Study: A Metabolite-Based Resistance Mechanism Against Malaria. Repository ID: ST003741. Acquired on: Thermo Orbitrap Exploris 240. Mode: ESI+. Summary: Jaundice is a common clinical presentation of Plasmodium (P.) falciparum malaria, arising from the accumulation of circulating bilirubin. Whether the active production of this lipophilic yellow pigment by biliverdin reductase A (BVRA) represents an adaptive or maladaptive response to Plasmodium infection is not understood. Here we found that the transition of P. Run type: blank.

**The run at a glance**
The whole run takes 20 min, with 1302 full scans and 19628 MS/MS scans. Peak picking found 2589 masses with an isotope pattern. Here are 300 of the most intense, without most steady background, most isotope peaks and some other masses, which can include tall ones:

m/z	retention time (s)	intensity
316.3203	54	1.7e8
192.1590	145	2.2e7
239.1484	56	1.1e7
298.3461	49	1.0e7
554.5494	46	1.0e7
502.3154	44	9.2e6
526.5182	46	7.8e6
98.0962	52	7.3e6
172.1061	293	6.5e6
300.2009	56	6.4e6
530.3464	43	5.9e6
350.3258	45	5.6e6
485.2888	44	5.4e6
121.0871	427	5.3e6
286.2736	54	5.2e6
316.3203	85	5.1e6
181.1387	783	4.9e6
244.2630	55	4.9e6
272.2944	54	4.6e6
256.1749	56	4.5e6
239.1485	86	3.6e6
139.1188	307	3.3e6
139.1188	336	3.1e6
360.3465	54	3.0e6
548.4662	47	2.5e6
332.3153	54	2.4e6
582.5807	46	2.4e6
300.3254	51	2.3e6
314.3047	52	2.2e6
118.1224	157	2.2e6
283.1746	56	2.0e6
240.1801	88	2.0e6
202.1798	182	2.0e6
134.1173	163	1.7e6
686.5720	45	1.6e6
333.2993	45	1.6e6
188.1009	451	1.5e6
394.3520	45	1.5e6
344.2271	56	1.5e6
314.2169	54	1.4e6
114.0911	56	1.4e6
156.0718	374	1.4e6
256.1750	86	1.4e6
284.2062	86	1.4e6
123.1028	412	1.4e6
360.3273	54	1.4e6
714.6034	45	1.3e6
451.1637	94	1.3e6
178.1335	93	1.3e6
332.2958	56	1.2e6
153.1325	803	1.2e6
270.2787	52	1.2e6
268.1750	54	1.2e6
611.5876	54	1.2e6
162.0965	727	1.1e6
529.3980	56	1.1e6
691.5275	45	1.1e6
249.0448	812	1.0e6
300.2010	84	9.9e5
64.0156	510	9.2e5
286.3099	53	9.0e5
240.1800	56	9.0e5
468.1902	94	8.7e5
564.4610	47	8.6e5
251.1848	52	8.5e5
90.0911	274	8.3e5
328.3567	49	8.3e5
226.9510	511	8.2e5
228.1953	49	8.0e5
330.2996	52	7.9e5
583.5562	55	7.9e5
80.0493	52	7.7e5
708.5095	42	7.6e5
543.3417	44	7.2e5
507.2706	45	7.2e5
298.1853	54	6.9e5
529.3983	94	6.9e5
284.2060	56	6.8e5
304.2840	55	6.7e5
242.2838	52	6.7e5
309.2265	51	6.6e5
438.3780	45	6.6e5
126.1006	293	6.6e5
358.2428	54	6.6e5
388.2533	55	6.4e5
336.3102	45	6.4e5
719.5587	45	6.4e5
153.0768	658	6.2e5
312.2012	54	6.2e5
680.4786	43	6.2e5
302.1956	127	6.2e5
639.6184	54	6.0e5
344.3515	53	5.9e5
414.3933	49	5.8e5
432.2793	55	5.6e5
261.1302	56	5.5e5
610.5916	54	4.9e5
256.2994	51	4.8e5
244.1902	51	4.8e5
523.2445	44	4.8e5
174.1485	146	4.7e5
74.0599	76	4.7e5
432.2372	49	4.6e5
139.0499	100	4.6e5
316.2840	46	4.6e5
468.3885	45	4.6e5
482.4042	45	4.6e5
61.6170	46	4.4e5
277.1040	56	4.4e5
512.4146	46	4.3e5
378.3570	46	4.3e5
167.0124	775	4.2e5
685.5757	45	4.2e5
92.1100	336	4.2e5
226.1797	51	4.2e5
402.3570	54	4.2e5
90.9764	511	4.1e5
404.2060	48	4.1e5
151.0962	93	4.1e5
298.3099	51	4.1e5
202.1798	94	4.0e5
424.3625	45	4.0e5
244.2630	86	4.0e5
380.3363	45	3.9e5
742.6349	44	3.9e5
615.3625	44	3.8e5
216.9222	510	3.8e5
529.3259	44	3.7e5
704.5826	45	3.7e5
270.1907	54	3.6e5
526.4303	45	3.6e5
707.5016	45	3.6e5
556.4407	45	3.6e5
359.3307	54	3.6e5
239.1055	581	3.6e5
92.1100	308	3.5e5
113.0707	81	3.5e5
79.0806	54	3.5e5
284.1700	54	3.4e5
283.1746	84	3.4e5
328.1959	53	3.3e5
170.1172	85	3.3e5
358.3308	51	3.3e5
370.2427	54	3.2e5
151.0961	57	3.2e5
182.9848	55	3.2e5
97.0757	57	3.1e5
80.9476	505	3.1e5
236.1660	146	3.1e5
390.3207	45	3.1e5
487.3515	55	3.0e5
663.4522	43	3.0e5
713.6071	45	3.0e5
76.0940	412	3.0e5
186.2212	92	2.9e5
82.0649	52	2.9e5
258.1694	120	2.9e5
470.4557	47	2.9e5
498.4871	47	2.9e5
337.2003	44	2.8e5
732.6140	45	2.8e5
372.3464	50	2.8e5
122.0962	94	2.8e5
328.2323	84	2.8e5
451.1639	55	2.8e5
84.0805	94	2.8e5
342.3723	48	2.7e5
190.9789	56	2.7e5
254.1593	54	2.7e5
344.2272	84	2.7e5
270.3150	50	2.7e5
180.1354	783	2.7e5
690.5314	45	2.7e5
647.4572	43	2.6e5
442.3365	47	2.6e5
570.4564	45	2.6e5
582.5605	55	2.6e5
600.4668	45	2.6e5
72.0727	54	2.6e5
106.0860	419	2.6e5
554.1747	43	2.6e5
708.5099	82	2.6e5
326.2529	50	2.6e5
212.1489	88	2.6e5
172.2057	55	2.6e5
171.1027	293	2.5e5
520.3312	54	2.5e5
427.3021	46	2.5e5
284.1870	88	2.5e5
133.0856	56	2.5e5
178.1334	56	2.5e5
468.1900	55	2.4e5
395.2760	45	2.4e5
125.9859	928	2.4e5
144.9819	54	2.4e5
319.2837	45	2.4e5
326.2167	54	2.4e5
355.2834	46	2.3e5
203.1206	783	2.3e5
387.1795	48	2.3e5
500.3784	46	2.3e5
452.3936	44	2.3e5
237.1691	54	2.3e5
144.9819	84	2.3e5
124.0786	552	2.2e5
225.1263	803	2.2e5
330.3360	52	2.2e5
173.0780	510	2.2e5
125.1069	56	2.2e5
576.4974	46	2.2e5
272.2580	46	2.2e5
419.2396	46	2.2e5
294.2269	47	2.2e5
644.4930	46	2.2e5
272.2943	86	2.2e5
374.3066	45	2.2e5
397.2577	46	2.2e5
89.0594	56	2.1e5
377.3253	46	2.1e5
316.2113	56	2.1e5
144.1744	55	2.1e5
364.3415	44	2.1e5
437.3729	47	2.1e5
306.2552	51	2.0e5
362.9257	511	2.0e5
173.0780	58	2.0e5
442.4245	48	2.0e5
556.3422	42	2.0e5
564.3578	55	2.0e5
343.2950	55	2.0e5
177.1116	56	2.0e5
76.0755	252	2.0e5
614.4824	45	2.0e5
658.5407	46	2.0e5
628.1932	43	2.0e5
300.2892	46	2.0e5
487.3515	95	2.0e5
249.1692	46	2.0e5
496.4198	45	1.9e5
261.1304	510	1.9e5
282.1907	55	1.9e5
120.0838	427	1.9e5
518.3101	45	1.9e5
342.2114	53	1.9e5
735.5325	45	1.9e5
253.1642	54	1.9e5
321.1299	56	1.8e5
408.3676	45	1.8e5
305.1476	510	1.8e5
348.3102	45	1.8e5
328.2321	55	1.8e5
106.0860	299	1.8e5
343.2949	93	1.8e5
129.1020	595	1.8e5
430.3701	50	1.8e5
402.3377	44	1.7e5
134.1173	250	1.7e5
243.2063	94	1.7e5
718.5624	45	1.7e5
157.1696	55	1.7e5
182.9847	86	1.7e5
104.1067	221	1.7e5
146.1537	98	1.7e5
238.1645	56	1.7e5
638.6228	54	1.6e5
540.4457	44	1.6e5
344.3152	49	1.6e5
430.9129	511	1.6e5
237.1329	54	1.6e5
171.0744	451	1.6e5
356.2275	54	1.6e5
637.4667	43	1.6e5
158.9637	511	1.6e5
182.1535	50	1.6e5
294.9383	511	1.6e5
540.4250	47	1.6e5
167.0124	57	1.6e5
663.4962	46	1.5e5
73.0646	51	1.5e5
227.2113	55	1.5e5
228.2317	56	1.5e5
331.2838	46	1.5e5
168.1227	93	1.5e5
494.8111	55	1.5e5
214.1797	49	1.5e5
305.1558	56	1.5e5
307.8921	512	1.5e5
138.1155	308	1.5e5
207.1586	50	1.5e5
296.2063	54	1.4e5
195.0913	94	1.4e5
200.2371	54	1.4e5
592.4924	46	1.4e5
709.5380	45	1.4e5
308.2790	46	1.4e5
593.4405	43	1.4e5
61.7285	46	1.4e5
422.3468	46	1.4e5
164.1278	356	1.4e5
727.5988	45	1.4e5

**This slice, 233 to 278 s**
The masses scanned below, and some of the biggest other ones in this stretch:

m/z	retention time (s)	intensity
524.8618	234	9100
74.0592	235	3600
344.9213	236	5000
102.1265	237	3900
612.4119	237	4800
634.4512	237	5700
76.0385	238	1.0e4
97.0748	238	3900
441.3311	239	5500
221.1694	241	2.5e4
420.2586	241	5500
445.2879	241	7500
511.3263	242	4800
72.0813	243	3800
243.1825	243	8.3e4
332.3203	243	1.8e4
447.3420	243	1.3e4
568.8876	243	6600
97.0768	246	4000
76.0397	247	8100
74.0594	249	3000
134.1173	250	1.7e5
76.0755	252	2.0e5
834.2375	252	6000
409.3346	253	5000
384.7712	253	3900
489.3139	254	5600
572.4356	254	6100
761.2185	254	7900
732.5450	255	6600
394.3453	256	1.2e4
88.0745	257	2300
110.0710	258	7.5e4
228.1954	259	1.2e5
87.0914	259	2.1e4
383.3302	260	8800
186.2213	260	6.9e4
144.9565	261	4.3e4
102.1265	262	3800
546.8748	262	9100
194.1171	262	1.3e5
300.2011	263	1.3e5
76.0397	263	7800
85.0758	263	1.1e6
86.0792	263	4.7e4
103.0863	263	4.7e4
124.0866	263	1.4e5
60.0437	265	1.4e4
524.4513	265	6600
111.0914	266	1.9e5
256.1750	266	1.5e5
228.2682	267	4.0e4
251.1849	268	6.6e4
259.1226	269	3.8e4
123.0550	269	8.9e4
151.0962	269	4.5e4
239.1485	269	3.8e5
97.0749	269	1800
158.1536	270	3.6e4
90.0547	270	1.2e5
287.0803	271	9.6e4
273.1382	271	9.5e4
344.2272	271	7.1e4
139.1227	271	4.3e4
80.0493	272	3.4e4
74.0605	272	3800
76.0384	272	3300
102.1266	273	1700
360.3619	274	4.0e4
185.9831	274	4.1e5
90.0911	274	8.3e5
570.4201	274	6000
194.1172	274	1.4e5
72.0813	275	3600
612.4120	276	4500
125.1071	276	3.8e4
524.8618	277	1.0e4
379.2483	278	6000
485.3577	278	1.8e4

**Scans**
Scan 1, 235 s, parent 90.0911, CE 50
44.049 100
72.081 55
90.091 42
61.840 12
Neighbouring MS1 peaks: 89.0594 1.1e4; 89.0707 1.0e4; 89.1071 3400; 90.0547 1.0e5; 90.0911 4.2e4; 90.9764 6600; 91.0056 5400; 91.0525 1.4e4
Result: Ion C4H12NO+, likely [M+H]+ of C4H11NO; structure open. Confidence 0.99. Likely class: Organonitrogen compounds. The spectrum may be mixed.
Ranked candidates for C4H11NO [M+H]+: 2-(ethylamino)ethanol, CCNCCO (0.27) | Dimethylethanolamine, CN(C)CCO (0.25) | 3-(methylamino)propan-1-ol, CNCCCO (0.05) | none of these (0.43)
Peak assignments: m/z 90.091 C4H12NO+ (precursor) | m/z 72.081 C4H10N+ (H2O lost) | m/z 44.049 C2H6N+ (C2H6O lost)

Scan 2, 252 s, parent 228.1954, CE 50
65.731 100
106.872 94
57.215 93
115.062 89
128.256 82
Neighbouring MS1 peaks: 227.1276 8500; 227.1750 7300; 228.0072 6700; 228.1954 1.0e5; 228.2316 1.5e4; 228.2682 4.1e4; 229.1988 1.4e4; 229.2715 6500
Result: Ion formula C13H26NO2+; adduct and structure open. This scan alone may not settle the call. Some main peaks are unassigned, so the spectrum may be mixed.

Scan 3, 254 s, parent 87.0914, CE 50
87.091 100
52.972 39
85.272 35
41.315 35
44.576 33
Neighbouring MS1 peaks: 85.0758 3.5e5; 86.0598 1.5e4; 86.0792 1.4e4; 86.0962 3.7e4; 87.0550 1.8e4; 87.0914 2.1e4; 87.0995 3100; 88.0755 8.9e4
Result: Ion formula C4H11N2+; adduct and structure open. This scan alone may not settle the call. Some main peaks are unassigned, so the spectrum may be mixed. The spectrum may be mixed.

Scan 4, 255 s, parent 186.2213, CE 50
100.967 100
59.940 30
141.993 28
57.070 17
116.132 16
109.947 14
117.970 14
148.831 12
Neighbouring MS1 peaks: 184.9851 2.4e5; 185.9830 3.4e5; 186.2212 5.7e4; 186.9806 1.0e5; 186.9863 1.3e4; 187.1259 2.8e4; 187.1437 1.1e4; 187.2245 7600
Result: Tentative composition C12H28N+. Some main peaks are unassigned, so the spectrum may be mixed. The spectrum may be mixed.

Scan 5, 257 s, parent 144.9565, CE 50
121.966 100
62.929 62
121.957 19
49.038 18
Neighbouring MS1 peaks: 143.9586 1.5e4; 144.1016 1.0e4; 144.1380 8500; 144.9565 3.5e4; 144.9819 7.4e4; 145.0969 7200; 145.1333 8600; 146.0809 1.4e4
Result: Reads as inorganic or metal-containing ion. Confidence 0.65. The spectrum may be mixed.

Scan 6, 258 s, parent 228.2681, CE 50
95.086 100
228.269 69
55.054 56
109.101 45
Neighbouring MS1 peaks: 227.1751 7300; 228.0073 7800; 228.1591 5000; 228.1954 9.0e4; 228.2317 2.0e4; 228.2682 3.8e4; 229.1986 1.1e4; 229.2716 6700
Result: Tentative composition C15H34N+. The spectrum may be mixed.

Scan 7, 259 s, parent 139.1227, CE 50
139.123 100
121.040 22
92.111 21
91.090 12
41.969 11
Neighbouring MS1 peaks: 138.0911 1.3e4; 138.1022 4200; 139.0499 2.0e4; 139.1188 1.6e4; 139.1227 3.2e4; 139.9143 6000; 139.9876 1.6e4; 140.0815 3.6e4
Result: Ion formula C8H15N2+; adduct and structure open. This scan alone may not settle the call. The spectrum may be mixed.

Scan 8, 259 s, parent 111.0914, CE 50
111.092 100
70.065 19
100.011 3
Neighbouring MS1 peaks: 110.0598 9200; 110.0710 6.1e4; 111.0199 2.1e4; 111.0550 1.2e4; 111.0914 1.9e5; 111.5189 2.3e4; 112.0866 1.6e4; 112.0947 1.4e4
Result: Ion formula C6H11N2+; adduct and structure open. This scan alone may not settle the call. Confidence 0.97.
Peak assignments: m/z 111.092 C6H11N2+ (precursor) | m/z 70.065 C4H8N+ (C2H3N lost)

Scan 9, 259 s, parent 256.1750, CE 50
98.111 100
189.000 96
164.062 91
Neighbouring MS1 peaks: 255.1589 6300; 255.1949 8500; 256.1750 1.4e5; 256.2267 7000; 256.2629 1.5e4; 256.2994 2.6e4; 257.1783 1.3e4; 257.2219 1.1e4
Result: Ion formula C10H26NO6+; adduct and structure open. This ion alone may not settle the call. Some main peaks are unassigned, so the spectrum may be mixed.

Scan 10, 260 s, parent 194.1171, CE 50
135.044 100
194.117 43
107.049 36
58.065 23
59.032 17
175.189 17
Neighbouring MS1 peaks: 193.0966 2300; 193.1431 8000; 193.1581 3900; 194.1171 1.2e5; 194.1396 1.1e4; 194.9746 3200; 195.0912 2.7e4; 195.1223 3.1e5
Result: Neutral losses: C3H9N to 135.044.

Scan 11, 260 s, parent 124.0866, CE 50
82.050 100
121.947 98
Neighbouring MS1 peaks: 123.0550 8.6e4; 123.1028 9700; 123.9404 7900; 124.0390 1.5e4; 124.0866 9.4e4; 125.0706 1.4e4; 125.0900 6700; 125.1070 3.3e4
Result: Ion formula C6H10N3+; adduct and structure open. This scan alone may not settle the call.

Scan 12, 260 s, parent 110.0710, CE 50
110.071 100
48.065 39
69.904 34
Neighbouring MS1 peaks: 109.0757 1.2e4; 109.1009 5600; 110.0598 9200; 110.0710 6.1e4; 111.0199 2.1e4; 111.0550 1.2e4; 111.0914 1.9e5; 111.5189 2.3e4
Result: Ion formula C5H8N3+; adduct and structure open. This scan alone may not settle the call.

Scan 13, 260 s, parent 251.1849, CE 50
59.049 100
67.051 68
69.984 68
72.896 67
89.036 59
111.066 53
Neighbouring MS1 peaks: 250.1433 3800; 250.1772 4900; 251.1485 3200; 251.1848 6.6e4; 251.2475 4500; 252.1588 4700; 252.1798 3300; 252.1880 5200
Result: Ion formula C12H27O5+; adduct and structure open. This scan alone may not settle the call. Some main peaks are unassigned, so the spectrum may be mixed.

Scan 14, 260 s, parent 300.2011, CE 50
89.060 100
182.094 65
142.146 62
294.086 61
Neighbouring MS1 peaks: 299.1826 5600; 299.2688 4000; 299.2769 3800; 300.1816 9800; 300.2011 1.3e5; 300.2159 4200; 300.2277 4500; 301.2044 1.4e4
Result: Tentative composition C12H30NO7+. This scan alone may not settle the call. Confidence 0.70.
Ranked candidates for C12H26O7 [M+NH4]+: Hexaethylene glycol, OCCOCCOCCOCCOCCOCCO (0.30) | none of these (0.70)
Peak assignments: m/z 182.094 C10H14O3+• | m/z 89.060 C4H9O2+

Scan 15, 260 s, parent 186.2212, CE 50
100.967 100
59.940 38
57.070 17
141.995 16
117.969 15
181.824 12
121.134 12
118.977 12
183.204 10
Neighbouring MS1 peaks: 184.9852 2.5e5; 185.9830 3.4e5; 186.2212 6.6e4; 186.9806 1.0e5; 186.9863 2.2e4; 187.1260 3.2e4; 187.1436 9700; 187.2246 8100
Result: Tentative composition C12H28N+. Some main peaks are unassigned, so the spectrum may be mixed. The spectrum may be mixed.

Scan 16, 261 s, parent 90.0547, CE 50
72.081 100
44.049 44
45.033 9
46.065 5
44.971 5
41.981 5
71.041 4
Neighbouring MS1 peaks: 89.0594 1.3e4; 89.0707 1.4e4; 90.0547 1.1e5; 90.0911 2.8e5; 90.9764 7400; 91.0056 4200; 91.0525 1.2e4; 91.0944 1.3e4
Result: Ion formula C3H8NO2+; adduct and structure open. The spectrum may be mixed.

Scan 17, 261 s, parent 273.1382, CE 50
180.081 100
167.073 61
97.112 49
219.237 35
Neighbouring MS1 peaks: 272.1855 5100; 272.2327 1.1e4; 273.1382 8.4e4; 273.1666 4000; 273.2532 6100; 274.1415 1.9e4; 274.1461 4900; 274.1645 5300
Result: Ion formula C19H17N2+; adduct and structure open. This scan alone may not settle the call. Confidence 0.97.
Ranked candidates for C19H16N2 [M+H]+: 9-(2-pyridin-2-ylethyl)carbazole, c1ccc(CCn2c3ccccc3c3ccccc32)nc1 (0.07) | 9-(2-pyridin-4-ylethyl)carbazole, c1ccc2c(c1)c1ccccc1n2CCc1ccncc1 (0.05) | none of these (0.88)
Peak assignments: m/z 180.081 C13H10N+ (C6H7N lost) | m/z 167.073 C12H9N+•

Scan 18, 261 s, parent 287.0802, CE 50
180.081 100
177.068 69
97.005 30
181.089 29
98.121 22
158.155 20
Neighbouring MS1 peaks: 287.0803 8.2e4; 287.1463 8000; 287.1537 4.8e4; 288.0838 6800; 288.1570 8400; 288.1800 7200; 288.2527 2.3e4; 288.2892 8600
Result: Tentative composition C9H21O6P2+. This scan alone may not settle the call. Some main peaks are unassigned, so the spectrum may be mixed.

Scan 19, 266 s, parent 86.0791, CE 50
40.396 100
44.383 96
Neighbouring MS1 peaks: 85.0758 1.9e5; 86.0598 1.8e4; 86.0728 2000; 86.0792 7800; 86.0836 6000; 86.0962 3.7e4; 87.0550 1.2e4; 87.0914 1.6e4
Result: Ion formula C4H9N2+; adduct and structure open. What was isolated is the M+1 isotope of that ion. The spectrum may be mixed.

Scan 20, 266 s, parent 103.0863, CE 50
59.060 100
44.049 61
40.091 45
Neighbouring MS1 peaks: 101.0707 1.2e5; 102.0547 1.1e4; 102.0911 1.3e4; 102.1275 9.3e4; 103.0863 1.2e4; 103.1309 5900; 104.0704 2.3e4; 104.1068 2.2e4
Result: Ion C4H11N2O+, likely [M+H]+ of C4H10N2O; structure open. Confidence 0.96.
Peak assignments: m/z 59.060 C2H7N2+ (C2H4O lost) | m/z 44.049 C2H6N+ (C2H5NO lost)

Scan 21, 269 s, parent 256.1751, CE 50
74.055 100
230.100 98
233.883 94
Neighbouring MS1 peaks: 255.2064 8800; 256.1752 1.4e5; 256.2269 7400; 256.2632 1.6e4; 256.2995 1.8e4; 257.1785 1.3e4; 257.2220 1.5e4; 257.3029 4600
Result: Ion formula C10H26NO6+; adduct and structure open. This ion alone may not settle the call. Some main peaks are unassigned, so the spectrum may be mixed.

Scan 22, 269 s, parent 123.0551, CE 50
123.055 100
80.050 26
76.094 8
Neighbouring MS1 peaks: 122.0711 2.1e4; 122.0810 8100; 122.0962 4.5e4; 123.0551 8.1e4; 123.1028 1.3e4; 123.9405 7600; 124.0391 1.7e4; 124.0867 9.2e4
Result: Ion C6H7N2O+, likely [M+H]+ of C6H6N2O; structure open. This scan alone may not settle the call. Confidence 0.78.
Ranked candidates for C6H6N2O [M+H]+: Nicotinamide, NC(=O)c1cccnc1 (0.39) | Isonicotinamide, NC(=O)c1ccncc1 (0.07) | 4H-pyrrolo[1,2-e][1,2,5]oxadiazine, C1=NOc2cccn2C1 (0.06) | none of these (0.48)
Peak assignments: m/z 123.055 C6H7N2O+ (precursor) | m/z 80.050 C5H6N+ (HNCO lost)

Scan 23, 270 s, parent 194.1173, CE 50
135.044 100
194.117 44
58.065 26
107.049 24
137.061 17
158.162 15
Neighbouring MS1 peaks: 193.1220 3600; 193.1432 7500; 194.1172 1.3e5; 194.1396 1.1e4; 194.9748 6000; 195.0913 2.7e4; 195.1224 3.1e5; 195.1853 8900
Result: Neutral losses: C3H9N to 135.044.

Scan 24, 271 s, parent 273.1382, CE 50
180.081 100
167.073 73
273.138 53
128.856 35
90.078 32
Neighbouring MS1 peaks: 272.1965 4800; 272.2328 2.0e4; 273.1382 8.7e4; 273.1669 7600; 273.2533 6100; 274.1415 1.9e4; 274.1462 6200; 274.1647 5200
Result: Ion formula C19H17N2+; adduct and structure open. This scan alone may not settle the call. Confidence 0.97.
Ranked candidates for C19H16N2 [M+H]+: 9-(2-pyridin-2-ylethyl)carbazole, c1ccc(CCn2c3ccccc3c3ccccc32)nc1 (0.07) | 9-(2-pyridin-4-ylethyl)carbazole, c1ccc2c(c1)c1ccccc1n2CCc1ccncc1 (0.05) | none of these (0.88)
Peak assignments: m/z 273.138 C19H17N2+ (precursor) | m/z 180.081 C13H10N+ (C6H7N lost) | m/z 167.073 C12H9N+•

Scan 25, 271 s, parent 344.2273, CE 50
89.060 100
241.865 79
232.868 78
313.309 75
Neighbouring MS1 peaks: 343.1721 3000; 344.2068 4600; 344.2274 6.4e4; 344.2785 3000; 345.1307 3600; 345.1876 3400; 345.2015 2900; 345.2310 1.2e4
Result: [M+NH4]+ of C14H30O8; a weak lead is heptaethylene glycol, OCCOCCOCCOCCOCCOCCOCCO or something close to it. Some main peaks are unassigned, so the spectrum may be mixed.

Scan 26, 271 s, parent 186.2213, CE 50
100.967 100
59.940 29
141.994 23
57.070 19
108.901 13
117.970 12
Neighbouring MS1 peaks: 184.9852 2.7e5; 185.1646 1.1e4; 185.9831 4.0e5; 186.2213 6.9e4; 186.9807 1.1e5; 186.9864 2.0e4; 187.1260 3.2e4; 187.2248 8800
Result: Tentative composition C12H28N+. Some main peaks are unassigned, so the spectrum may be mixed. The spectrum may be mixed.

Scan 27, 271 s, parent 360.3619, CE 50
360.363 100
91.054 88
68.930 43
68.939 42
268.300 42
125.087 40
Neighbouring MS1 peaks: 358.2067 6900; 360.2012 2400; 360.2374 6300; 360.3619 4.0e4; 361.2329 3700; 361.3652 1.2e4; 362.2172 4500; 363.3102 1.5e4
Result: [M]+ of C25H46N; a weak lead is Cetalkonium, CCCCCCCCCCCCCCCC[N+](C)(C)Cc1ccccc1 or something close to it. Confidence 0.64. Likely class: Benzene and substituted derivatives.
Ranked candidates for C25H46N [M]+: Cetalkonium, CCCCCCCCCCCCCCCC[N+](C)(C)Cc1ccccc1 (0.32) | benzyl-ethyl-methyl-pentadecylazanium, CCCCCCCCCCCCCCC[N+](C)(CC)Cc1ccccc1 (0.03) | none of these (0.65)
Peak assignments: m/z 360.363 C25H46N+ (precursor) | m/z 268.300 C18H38N+ (C7H8 lost) | m/z 91.054 C7H7+

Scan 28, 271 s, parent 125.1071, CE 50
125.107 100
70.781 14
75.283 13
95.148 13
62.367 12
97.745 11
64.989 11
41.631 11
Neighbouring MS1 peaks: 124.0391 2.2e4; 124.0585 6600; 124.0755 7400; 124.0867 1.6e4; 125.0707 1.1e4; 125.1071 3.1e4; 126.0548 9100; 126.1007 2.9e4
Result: Ion formula C7H13N2+; adduct and structure open. This scan alone may not settle the call.

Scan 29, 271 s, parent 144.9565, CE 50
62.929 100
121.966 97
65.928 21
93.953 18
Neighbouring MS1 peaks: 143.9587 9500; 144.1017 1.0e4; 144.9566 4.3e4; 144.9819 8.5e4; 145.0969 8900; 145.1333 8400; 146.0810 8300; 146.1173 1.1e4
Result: Reads as inorganic or metal-containing ion. Confidence 0.80. The spectrum may be mixed.

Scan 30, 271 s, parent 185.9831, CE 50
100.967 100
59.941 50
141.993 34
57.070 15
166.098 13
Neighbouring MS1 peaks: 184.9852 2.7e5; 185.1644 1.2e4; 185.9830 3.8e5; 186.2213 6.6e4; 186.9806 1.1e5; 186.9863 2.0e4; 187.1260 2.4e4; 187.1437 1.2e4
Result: Reads as inorganic or metal-containing ion. Confidence 0.80.

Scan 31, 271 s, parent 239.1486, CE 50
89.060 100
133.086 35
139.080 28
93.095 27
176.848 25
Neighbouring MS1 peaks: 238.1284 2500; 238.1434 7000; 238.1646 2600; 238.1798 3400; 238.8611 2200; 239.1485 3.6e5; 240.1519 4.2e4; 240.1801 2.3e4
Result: Ion C10H23O6+, likely [M+H]+ of C10H22O6; structure open. Confidence 0.90.
Ranked candidates for C10H22O6 [M+H]+: pentaethylene glycol, OCCOCCOCCOCCOCCO (0.37) | none of these (0.63)
Peak assignments: m/z 133.086 C6H13O3+ (C4H10O3 lost) | m/z 89.060 C4H9O2+ (C6H14O4 lost)

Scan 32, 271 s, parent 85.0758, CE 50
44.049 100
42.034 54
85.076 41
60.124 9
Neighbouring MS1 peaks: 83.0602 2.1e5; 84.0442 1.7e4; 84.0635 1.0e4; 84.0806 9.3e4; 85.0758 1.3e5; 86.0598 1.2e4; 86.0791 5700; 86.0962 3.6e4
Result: Ion formula C4H9N2+; adduct and structure open. Confidence 0.98.
Peak assignments: m/z 85.076 C4H9N2+ (precursor) | m/z 44.049 C2H6N+ (C2H3N lost) | m/z 42.034 C2H4N+ (C2H5N lost)

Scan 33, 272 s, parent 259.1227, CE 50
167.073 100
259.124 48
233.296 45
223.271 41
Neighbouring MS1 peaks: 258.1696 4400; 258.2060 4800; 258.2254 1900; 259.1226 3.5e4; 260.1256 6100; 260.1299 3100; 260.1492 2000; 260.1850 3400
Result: Tentative composition C18H15N2+. This scan alone may not settle the call. Confidence 0.88.
Peak assignments: m/z 259.124 C18H15N2+ (precursor) | m/z 167.073 C12H9N+•

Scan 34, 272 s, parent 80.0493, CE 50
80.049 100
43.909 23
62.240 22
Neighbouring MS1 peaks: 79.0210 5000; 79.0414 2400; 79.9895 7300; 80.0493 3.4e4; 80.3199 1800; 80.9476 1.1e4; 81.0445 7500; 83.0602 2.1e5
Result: Tentative composition C5H6N+. Possibly formed in the source.

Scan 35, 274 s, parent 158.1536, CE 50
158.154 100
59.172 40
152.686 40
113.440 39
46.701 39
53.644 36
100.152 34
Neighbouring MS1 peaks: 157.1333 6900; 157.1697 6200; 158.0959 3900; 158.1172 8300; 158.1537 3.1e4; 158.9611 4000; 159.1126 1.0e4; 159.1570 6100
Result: Tentative composition C9H20NO+. This scan alone may not settle the call. Some main peaks are unassigned, so the spectrum may be mixed.

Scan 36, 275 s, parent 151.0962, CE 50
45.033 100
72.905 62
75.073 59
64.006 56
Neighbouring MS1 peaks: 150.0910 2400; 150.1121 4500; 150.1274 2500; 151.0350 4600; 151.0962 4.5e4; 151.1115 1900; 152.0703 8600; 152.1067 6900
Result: Ion C6H15O4+, likely [M+H]+ of C6H14O4; structure open. Some main peaks are unassigned, so the spectrum may be mixed.

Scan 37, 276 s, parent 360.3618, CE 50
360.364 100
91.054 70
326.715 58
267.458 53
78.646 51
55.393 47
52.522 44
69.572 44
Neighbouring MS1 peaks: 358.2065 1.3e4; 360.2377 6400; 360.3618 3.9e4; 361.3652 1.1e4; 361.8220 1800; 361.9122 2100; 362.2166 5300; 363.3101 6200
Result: Ion formula C25H46N+; adduct and structure open. This scan alone may not settle the call. Some main peaks are unassigned, so the spectrum may be mixed.

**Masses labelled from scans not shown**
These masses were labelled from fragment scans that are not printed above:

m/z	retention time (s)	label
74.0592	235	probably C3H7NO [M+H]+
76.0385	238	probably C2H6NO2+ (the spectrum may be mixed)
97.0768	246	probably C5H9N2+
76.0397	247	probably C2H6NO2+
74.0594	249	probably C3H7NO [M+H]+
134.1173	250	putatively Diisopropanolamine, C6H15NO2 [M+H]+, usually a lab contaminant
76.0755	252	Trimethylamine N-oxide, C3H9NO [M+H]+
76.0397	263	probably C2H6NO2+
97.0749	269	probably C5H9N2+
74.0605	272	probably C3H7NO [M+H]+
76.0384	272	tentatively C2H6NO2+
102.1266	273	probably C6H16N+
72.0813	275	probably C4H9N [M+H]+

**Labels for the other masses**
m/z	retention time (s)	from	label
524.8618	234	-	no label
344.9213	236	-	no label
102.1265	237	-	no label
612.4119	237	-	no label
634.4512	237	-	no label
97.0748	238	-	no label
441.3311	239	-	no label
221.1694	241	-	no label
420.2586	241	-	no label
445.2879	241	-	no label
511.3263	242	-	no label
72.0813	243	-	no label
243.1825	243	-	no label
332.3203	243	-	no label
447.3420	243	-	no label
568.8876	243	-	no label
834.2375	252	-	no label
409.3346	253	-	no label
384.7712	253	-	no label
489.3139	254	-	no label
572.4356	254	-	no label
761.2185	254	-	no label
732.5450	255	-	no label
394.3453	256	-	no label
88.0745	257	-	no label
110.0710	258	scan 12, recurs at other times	probably C5H8N3+ (perhaps background, or a peak's tail)
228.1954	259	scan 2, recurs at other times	probably C13H26NO2+ (the spectrum may be mixed) (perhaps background, or a peak's tail)
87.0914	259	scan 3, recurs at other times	probably C4H11N2+ (the spectrum may be mixed) (perhaps background, or a peak's tail)
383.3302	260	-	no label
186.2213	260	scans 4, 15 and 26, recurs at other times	tentatively C12H28N+ (the spectrum may be mixed) (perhaps background, or a peak's tail)
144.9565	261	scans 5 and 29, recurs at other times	probably an inorganic or metal-containing ion (perhaps background, or a peak's tail)
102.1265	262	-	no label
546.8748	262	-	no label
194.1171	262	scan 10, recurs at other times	no label (perhaps background, or a peak's tail)
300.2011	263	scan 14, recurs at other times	tentatively C12H30NO7+ (perhaps background, or a peak's tail)
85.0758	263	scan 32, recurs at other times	C4H9N2+ (perhaps background, or a peak's tail)
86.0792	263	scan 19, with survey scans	probably an isotope peak of 85.0758
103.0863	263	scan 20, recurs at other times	probably C4H10N2O [M+H]+ (perhaps background, or a peak's tail)
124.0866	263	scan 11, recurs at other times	probably C6H10N3+ (perhaps background, or a peak's tail)
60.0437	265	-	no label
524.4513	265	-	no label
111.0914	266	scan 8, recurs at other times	probably C6H11N2+ (perhaps background, or a peak's tail)
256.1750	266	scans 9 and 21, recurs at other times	probably C10H26NO6+ (the spectrum may be mixed) (perhaps background, or a peak's tail)
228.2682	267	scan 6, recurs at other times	tentatively C15H34N+ (the spectrum may be mixed) (perhaps background, or a peak's tail)
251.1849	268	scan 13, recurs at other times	probably C12H27O5+ (the spectrum may be mixed) (perhaps background, or a peak's tail)
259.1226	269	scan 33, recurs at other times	tentatively C18H15N2+ (perhaps background, or a peak's tail)
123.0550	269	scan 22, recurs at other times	probably C6H6N2O [M+H]+ (perhaps background, or a peak's tail)
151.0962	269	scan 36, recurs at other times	probably C6H14O4 [M+H]+ (the spectrum may be mixed) (perhaps background, or a peak's tail)
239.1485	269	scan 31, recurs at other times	probably C10H22O6 [M+H]+ (perhaps background, or a peak's tail)
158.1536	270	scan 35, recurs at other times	tentatively C9H20NO+ (the spectrum may be mixed) (perhaps background, or a peak's tail)
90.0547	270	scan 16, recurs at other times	probably C3H8NO2+ (the spectrum may be mixed) (perhaps background, or a peak's tail)
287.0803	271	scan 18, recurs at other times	tentatively C9H21O6P2+ (the spectrum may be mixed) (perhaps background, or a peak's tail)
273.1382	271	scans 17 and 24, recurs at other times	probably C19H17N2+ (perhaps background, or a peak's tail)
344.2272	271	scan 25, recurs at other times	tentatively heptaethylene glycol or an isomer, C14H30O8 [M+NH4]+ (the spectrum may be mixed), usually a lab contaminant (perhaps background, or a peak's tail)
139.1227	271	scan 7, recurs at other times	probably C8H15N2+ (the spectrum may be mixed) (perhaps background, or a peak's tail)
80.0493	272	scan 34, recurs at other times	tentatively C5H6N+ (perhaps background, or a peak's tail)
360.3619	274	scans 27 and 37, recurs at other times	tentatively Cetalkonium or an isomer, C25H46N [M]+, usually a lab contaminant (perhaps background, or a peak's tail)
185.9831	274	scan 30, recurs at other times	probably an inorganic or metal-containing ion (perhaps background, or a peak's tail)
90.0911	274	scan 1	probably C4H11NO [M+H]+ (the spectrum may be mixed)
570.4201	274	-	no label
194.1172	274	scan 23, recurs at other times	no label (perhaps background, or a peak's tail)
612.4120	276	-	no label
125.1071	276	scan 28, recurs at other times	probably C7H13N2+ (perhaps background, or a peak's tail)
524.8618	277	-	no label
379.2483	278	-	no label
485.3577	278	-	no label